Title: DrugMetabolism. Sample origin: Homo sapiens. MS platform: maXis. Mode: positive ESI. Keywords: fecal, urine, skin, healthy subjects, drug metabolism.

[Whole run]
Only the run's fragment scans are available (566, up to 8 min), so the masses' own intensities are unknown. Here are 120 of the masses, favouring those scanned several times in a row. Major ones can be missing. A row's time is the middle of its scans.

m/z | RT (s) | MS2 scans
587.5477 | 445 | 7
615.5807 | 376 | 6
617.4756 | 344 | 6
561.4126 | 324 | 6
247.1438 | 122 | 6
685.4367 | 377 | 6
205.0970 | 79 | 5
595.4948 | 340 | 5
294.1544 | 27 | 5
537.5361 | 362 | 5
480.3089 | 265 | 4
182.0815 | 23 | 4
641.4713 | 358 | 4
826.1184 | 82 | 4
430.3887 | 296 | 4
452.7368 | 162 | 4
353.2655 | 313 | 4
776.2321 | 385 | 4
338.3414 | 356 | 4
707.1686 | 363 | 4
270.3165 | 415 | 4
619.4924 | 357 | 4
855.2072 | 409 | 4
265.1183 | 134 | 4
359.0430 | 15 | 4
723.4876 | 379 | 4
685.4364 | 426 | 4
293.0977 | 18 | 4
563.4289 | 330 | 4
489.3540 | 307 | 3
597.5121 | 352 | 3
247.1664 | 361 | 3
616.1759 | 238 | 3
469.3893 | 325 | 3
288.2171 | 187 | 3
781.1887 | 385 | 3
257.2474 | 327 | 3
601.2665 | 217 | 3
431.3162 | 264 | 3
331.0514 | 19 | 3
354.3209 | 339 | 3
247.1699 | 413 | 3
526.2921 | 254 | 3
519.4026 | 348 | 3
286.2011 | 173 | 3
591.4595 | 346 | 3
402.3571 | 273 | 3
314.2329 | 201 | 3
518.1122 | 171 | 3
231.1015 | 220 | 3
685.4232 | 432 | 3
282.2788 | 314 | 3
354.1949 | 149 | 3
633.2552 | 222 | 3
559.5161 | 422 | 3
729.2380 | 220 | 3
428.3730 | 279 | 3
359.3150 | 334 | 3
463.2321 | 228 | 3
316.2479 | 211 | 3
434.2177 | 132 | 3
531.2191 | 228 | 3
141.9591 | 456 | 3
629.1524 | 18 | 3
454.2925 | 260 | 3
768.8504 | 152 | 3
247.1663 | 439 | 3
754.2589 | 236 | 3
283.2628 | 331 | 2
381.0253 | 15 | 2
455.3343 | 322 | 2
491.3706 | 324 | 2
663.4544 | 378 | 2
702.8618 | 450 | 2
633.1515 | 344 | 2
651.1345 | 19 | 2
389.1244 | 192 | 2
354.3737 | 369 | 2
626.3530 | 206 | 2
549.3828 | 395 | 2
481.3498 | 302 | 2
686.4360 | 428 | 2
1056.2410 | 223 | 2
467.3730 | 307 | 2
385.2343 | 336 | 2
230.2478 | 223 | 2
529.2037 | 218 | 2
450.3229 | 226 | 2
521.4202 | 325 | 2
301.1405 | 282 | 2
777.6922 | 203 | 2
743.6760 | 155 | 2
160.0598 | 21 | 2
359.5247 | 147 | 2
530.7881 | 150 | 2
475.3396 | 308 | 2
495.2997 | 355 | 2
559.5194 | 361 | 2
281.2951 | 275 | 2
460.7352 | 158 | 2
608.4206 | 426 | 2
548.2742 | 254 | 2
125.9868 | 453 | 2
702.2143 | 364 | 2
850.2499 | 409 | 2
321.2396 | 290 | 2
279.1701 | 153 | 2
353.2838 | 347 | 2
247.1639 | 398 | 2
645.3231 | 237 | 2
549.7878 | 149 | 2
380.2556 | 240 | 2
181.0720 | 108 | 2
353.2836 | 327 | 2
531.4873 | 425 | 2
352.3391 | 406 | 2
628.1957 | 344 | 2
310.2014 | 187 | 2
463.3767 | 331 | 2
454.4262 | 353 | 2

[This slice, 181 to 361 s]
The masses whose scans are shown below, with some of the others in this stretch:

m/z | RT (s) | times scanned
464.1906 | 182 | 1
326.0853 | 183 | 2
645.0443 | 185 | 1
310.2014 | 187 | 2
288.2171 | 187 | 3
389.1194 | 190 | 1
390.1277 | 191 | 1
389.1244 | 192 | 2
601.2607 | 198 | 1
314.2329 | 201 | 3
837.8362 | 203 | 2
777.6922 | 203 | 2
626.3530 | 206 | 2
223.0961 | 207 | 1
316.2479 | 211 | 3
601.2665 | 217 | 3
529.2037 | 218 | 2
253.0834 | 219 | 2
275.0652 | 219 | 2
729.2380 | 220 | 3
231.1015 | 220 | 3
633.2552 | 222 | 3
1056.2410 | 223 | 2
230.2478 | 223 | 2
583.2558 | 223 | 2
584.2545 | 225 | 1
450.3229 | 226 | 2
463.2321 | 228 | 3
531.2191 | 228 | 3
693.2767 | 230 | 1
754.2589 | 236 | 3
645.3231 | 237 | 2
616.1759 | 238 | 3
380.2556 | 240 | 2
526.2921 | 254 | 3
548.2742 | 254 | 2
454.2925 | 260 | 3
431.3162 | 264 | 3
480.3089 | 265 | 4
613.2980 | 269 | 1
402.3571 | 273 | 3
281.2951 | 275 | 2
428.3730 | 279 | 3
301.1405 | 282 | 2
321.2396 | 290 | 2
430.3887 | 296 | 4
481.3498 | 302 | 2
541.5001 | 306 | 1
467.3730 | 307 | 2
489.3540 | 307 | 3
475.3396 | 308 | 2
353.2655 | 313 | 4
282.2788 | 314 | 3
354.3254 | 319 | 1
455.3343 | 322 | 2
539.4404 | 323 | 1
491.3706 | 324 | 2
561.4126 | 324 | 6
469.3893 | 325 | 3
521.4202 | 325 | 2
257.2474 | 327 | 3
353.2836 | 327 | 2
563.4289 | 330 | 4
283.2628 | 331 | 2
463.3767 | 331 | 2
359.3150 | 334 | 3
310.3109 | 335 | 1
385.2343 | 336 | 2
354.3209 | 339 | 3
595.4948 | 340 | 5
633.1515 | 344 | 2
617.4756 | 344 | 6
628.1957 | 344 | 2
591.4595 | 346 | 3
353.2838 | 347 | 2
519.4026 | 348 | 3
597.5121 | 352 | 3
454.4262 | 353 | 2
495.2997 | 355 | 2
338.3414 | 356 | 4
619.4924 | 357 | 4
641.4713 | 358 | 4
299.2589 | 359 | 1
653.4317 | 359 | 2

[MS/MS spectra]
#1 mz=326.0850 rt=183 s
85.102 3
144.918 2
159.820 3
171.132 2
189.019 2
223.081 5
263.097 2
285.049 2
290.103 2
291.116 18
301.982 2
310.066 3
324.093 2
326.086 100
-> Tentatively Midazolam, Cc1ncc2n1-c1ccc(Cl)cc1C(c1ccccc1F)=NC2 (C18H13ClFN3, [M+H]+). Estimated probability 0.67. Class: Benzodiazepines.
Fragment ions: 189.019 = C10H6ClN2+; 263.097 = C17H12FN2+; 326.086 = precursor
Ranked candidates for C18H13ClFN3 [M+H]+: Midazolam, Cc1ncc2n1-c1ccc(Cl)cc1C(c1ccccc1F)=NC2 (0.67); other (0.33)

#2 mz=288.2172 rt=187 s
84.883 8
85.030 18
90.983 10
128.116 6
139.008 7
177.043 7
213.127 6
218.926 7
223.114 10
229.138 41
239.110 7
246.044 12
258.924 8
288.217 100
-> The ion is C15H30NO4+. This scan alone may not settle the call.

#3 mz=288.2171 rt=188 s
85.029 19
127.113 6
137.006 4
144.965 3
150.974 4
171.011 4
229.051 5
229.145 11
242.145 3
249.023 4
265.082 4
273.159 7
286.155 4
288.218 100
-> The ion is C15H30NO4+.

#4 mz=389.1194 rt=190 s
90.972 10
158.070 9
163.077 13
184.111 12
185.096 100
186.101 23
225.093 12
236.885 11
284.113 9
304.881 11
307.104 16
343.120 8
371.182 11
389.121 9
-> Tentative composition C20H21O8+. This scan alone may not settle the call.

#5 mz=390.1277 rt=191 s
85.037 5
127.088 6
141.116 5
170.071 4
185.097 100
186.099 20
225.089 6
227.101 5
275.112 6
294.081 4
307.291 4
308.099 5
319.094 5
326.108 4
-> By mass alone: 127.088 C6H11N2O+. Formula candidates: C18H20N3O7+, score 0.09. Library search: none.

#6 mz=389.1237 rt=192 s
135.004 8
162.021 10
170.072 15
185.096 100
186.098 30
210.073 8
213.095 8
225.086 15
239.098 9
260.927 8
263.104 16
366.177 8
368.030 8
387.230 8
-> Ion C20H21O8+, likely [M+H-H2O]+ of C20H22O9; structure open. This scan alone may not settle the call. Estimated probability 0.71.
Fragment ions: 185.096 = C13H13O+; 263.104 = C18H15O2+
Ranked candidates: Naproxen Glucuronide, COc1ccc2cc(C(C)C(=O)OC3OC(C(=O)O)C(O)C(O)C3O)ccc2c1 as [M+H-H2O]+ (0.31); COc1ccc2cc(C(C)C(=O)OCC(O)C3OC(=O)C(O)=C3O)ccc2c1 as [M+H]+ (0.04); other (0.65)

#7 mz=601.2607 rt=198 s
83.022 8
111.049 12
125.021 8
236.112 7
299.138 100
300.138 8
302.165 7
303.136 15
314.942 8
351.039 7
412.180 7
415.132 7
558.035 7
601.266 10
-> Tentative composition C33H37N4O7+. This scan alone may not settle the call. Estimated probability 0.83.
Fragment ions: 236.112 = C9H18NO6+; 299.138 = C17H19N2O3+; 300.138 = C21H18NO+; 302.165 = C20H20N3+; 601.266 = precursor

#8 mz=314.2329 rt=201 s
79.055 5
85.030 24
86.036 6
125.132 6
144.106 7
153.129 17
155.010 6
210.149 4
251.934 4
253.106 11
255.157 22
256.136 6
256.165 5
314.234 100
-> The ion is C17H32NO4+.

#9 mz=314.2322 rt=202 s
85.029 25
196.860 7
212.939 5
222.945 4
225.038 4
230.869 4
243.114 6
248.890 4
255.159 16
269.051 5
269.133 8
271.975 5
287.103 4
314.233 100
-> Tentative composition C17H32NO4+.

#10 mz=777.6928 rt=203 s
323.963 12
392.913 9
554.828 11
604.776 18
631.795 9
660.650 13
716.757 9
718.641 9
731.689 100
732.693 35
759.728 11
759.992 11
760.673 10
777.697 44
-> Tentative composition C47H94NaO6+. This scan alone may not settle the call. Estimated probability 0.90.
Fragment ions: 731.689 = C46H92NaO4+; 777.697 = precursor

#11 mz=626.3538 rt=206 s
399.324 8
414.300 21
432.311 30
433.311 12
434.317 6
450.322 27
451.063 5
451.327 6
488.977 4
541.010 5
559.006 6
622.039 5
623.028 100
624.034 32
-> Tentative composition C32H52NO11+. Much of the strong signal is not assigned to this ion.

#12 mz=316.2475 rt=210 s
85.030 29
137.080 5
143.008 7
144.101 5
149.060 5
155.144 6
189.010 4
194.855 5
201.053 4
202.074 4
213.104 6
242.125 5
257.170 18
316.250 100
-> The ion is C17H34NO4+.

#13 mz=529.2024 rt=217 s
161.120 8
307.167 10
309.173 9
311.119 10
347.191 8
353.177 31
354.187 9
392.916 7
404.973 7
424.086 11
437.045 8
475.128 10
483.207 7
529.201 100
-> The ion is C26H34NaO10+. This scan alone may not settle the call.

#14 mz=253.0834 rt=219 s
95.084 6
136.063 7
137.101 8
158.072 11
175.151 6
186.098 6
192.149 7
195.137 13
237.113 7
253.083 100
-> The ion is C14H14NaO3+. Another ion of the same compound would help confirm this.

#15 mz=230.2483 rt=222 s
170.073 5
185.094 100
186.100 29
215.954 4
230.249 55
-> Tentative composition C14H32NO+. This scan alone may not settle the call. Much of the strong signal is not assigned to this ion.

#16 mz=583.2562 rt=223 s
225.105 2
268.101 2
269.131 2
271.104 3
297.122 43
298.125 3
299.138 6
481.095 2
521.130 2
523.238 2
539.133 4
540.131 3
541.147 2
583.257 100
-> Tentative composition C33H35N4O6+. Estimated probability 0.55.
Fragment ions: 225.105 = C7H17N2O6+; 269.131 = C21H17+; 297.122 = C17H17N2O3+; 299.138 = C17H19N2O3+; 583.257 = precursor

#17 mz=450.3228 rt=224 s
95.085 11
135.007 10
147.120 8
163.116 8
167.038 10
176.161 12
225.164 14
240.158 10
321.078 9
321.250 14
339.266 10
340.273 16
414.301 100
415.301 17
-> Tentatively glycodeoxycholic acid, CC(CCC(=O)NCC(=O)O)C1CCC2C3CCC4CC(O)CCC4(C)C3CC(O)C12C (C26H43NO5, [M+H]+). Estimated probability 0.56. Class: Steroids and steroid derivatives.
Fragment ions: 95.085 = C7H11+; 225.164 = C17H21+; 240.158 = C13H22NO3+; 339.266 = C24H35O+; 414.301 = C26H40NO3+
Ranked candidates for C26H43NO5 [M+H]+: glycodeoxycholic acid, CC(CCC(=O)NCC(=O)O)C1CCC2C3CCC4CC(O)CCC4(C)C3CC(O)C12C (0.56); Glycohyodeoxycholic acid, CC(CCC(=O)NCC(=O)O)C1CCC2C3CC(O)C4CC(O)CCC4(C)C3CCC12C (0.05); other (0.39)

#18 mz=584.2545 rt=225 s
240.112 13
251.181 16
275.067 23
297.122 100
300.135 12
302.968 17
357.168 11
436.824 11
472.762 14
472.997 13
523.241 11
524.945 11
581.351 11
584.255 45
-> Formula candidates: C24H42NO15+, score 0.15. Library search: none.

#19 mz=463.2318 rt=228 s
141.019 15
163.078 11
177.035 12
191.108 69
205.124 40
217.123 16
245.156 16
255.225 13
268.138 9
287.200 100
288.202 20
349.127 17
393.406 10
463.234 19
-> The ion is C25H35O8+. This scan alone may not settle the call.

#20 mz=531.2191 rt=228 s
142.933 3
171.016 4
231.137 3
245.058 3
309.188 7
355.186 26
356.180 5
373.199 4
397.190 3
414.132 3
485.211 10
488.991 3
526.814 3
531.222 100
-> Tentative composition C26H36NaO10+. This scan alone may not settle the call. Estimated probability 0.78.
Fragment ions: 231.137 = C15H19O2+; 309.188 = C14H29O7+; 355.186 = C20H28NaO4+; 485.211 = C25H34NaO8+; 531.222 = precursor

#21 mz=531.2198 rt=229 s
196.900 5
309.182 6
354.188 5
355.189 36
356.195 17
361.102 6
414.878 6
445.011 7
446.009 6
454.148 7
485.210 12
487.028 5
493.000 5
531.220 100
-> Tentative composition C26H36NaO10+. Estimated probability 0.62.
Fragment ions: 485.210 = C25H34NaO8+; 531.220 = precursor

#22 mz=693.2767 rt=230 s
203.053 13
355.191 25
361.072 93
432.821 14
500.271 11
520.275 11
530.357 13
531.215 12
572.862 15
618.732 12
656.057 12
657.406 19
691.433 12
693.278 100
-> Tentative composition C32H46NaO15+. This scan alone may not settle the call. Estimated probability 0.75.
Fragment ions: 531.215 = C26H36NaO10+; 693.278 = precursor

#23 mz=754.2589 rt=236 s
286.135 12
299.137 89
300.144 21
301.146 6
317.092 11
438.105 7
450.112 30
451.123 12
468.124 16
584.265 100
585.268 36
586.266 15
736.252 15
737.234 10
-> Formula candidates: C40H40N3O12+, score 0.34. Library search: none.

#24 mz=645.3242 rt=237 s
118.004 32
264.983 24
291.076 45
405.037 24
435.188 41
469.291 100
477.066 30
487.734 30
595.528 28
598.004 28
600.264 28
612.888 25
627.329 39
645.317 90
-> Tentative composition C33H50NaO11+. This scan alone may not settle the call.

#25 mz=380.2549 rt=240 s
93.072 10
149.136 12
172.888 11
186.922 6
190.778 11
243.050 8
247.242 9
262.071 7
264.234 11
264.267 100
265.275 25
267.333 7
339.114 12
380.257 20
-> The ion is C18H39NO5P+.

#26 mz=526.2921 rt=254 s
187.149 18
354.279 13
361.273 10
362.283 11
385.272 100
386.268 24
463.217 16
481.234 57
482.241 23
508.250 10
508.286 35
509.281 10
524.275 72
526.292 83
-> LPE 22:6, C27H44NO7P, [M+H]+; lysophosphatidylethanolamine by its class-specific fragments.
Fragment ions: 187.149 = C14H19+; 354.279 = C24H36NO+; 361.273 = C23H37O3+; 385.272 = C25H37O3+; 481.234 = C25H38O7P+; 526.292 = precursor

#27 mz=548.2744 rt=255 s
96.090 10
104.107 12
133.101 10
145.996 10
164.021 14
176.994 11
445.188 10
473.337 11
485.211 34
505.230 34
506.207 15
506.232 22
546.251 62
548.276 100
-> Appears at about the same time as scan 26, and together they fit one molecule, C27H44NO7P, as [M+H]+ there and [M+Na]+ here. So this ion is probably C27H44NNaO7P+.

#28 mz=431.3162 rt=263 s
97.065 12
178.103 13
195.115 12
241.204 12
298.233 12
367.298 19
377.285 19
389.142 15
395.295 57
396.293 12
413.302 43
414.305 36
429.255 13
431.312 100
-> The ion is C27H43O4+.

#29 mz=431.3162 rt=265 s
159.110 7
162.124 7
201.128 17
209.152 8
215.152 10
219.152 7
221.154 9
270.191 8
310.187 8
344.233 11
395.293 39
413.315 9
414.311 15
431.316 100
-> Tentative composition C27H43O4+.

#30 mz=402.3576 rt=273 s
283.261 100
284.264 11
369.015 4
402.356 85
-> Tentatively 2-hexadecanoyloxyethyl-bis(2-hydroxyethyl)-methylazanium, CCCCCCCCCCCCCCCC(=O)OCC[N+](C)(CCO)CCO or a related isomer (C23H48NO4, [M]+). This scan alone may not settle the call. Estimated probability 0.64.
Fragment ions: 283.261 = C18H35O2+; 402.356 = precursor

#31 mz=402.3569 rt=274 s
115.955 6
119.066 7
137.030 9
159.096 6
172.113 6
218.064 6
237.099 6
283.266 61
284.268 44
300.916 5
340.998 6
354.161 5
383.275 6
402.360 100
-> The ion is C23H48NO4+. This scan alone may not settle the call.

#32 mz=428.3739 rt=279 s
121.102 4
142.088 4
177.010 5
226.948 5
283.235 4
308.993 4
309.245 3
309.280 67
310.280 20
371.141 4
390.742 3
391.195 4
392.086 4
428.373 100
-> Tentative composition C25H50NO4+. This scan alone may not settle the call. Estimated probability 0.73.
Fragment ions: 121.102 = C9H13+; 309.280 = C20H37O2+; 428.373 = precursor

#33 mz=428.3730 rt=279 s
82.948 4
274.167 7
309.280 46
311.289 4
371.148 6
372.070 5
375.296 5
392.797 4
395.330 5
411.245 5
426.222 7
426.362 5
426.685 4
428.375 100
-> Tentative composition C25H50NO4+. Estimated probability 0.60.
Fragment ions: 309.280 = C20H37O2+; 428.375 = precursor

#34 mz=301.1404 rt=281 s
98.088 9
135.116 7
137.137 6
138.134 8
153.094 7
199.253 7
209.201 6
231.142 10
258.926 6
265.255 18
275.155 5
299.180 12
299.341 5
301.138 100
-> Tentative composition C16H22NaO4+. This scan alone may not settle the call.

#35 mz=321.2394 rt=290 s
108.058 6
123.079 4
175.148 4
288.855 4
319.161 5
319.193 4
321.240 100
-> Tentative composition C20H33O3+. This scan alone may not settle the call.

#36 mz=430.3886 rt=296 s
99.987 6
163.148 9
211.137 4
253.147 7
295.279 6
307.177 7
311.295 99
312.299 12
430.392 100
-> Tentative composition C25H52NO4+. This scan alone may not settle the call. Estimated probability 0.76.
Fragment ions: 163.148 = C12H19+; 311.295 = C20H39O2+; 430.392 = precursor

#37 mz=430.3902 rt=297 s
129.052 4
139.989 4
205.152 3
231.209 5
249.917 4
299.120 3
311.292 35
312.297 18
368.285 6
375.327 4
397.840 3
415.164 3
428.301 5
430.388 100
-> Tentative composition C25H52NO4+. This scan alone may not settle the call.

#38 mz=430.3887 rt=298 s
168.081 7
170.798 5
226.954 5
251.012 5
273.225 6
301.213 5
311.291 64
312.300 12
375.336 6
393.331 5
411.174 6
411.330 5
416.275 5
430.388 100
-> Tentative composition C25H52NO4+. Estimated probability 0.65.
Fragment ions: 311.291 = C20H39O2+; 430.388 = precursor

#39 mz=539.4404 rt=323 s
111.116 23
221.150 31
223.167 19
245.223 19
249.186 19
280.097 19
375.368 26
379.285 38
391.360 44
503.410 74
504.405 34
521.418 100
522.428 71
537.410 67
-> Neutral losses: H2O + NH3 to 504.405. By mass alone: 111.116 C8H15+. No confident formula. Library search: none.

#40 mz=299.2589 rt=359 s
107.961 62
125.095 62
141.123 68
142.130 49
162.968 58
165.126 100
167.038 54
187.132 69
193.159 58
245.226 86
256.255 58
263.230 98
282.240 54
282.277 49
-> Ion C18H35O3+, likely [M+H]+ of C18H34O3; structure open.

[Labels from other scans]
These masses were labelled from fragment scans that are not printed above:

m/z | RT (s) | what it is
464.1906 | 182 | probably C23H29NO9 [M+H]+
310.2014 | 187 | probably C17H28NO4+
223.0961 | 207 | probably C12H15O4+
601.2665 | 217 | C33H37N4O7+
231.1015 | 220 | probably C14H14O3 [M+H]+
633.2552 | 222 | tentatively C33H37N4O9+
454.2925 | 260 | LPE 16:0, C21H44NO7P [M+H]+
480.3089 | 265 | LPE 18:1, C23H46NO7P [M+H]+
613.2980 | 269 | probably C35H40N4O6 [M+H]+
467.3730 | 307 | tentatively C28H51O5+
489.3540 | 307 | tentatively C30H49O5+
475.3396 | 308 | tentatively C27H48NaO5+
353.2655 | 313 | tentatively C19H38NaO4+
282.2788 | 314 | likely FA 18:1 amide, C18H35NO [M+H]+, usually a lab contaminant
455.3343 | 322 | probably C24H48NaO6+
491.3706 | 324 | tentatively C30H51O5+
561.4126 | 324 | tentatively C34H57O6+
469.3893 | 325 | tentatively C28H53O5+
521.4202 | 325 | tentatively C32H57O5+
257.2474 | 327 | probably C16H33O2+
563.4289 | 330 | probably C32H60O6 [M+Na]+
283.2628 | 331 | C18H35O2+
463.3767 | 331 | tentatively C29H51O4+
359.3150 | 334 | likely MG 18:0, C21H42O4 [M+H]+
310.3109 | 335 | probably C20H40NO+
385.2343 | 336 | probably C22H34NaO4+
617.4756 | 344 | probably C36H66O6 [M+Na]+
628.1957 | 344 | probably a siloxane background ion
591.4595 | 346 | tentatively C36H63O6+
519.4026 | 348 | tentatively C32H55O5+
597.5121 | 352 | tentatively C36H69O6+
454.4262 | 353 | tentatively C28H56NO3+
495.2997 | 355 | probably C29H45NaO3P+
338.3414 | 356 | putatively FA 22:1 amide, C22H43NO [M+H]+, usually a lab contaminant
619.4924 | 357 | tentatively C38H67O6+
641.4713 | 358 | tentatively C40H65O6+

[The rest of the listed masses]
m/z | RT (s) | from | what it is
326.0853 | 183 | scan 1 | tentatively Midazolam, C18H13ClFN3 [M+H]+
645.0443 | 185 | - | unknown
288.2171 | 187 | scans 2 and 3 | probably C15H30NO4+
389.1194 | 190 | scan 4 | tentatively C20H21O8+
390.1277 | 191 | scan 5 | unknown
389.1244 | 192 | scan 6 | probably C20H22O9 [M+H-H2O]+
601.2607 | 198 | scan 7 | tentatively C33H37N4O7+
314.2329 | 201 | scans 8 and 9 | probably C17H32NO4+
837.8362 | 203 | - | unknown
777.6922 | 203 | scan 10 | tentatively C47H94NaO6+
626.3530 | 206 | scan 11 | tentatively C32H52NO11+ (the spectrum may be mixed)
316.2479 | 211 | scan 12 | probably C17H34NO4+
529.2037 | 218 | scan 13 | probably C26H34NaO10+
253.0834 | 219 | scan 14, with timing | probably [M+Na]+ of the molecule that gives 231.1015 (C14H14O3)
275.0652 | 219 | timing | probably [M+2Na-H]+ of the molecule that gives 231.1015 (C14H14O3)
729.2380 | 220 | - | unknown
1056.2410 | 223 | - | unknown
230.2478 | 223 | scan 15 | tentatively C14H32NO+ (the spectrum may be mixed)
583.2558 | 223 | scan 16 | tentatively C33H35N4O6+
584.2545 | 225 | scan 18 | unknown
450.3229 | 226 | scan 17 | tentatively glycodeoxycholic acid, C26H43NO5 [M+H]+
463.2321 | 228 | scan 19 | probably C25H35O8+
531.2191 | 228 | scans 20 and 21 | tentatively C26H36NaO10+
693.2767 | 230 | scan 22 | tentatively C32H46NaO15+
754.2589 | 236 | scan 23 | unknown
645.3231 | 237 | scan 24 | tentatively C33H50NaO11+
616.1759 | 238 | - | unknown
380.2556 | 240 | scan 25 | probably C18H39NO5P+
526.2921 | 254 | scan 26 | LPE 22:6, C27H44NO7P [M+H]+
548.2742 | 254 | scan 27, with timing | probably [M+Na]+ of the molecule that gives 526.2921 (LPE 22:6)
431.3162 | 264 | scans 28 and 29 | probably C27H43O4+
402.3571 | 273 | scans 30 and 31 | tentatively 2-hexadecanoyloxyethyl-bis(2-hydroxyethyl)-methylazanium or an isomer, C23H48NO4 [M]+, usually a lab contaminant
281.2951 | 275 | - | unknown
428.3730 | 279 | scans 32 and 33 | tentatively C25H50NO4+
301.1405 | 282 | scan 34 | tentatively C16H22NaO4+
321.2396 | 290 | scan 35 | tentatively C20H33O3+
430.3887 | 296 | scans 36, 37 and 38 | tentatively C25H52NO4+
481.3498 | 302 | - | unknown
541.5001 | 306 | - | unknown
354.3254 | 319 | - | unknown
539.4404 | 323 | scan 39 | unknown
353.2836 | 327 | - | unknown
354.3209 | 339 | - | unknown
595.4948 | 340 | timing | probably [M+H]+ of the molecule that gives 617.4756 (C36H66O6)
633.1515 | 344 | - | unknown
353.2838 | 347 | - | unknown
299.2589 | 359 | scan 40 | probably C18H34O3 [M+H]+
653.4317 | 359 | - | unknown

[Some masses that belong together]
- At 220 s, 3 masses probably come from one molecule, C14H14O3: 231.1015 [M+H]+, 253.0834 [M+Na]+ and 275.0652 [M+2Na-H]+.
- At 254 s, 2 masses probably come from one molecule, LPE 22:6 (C27H44NO7P): 526.2921 [M+H]+ and 548.2742 [M+Na]+.
- At 344 s, 2 masses probably come from one molecule, C36H66O6: 617.4756 [M+Na]+ and 595.4948 [M+H]+.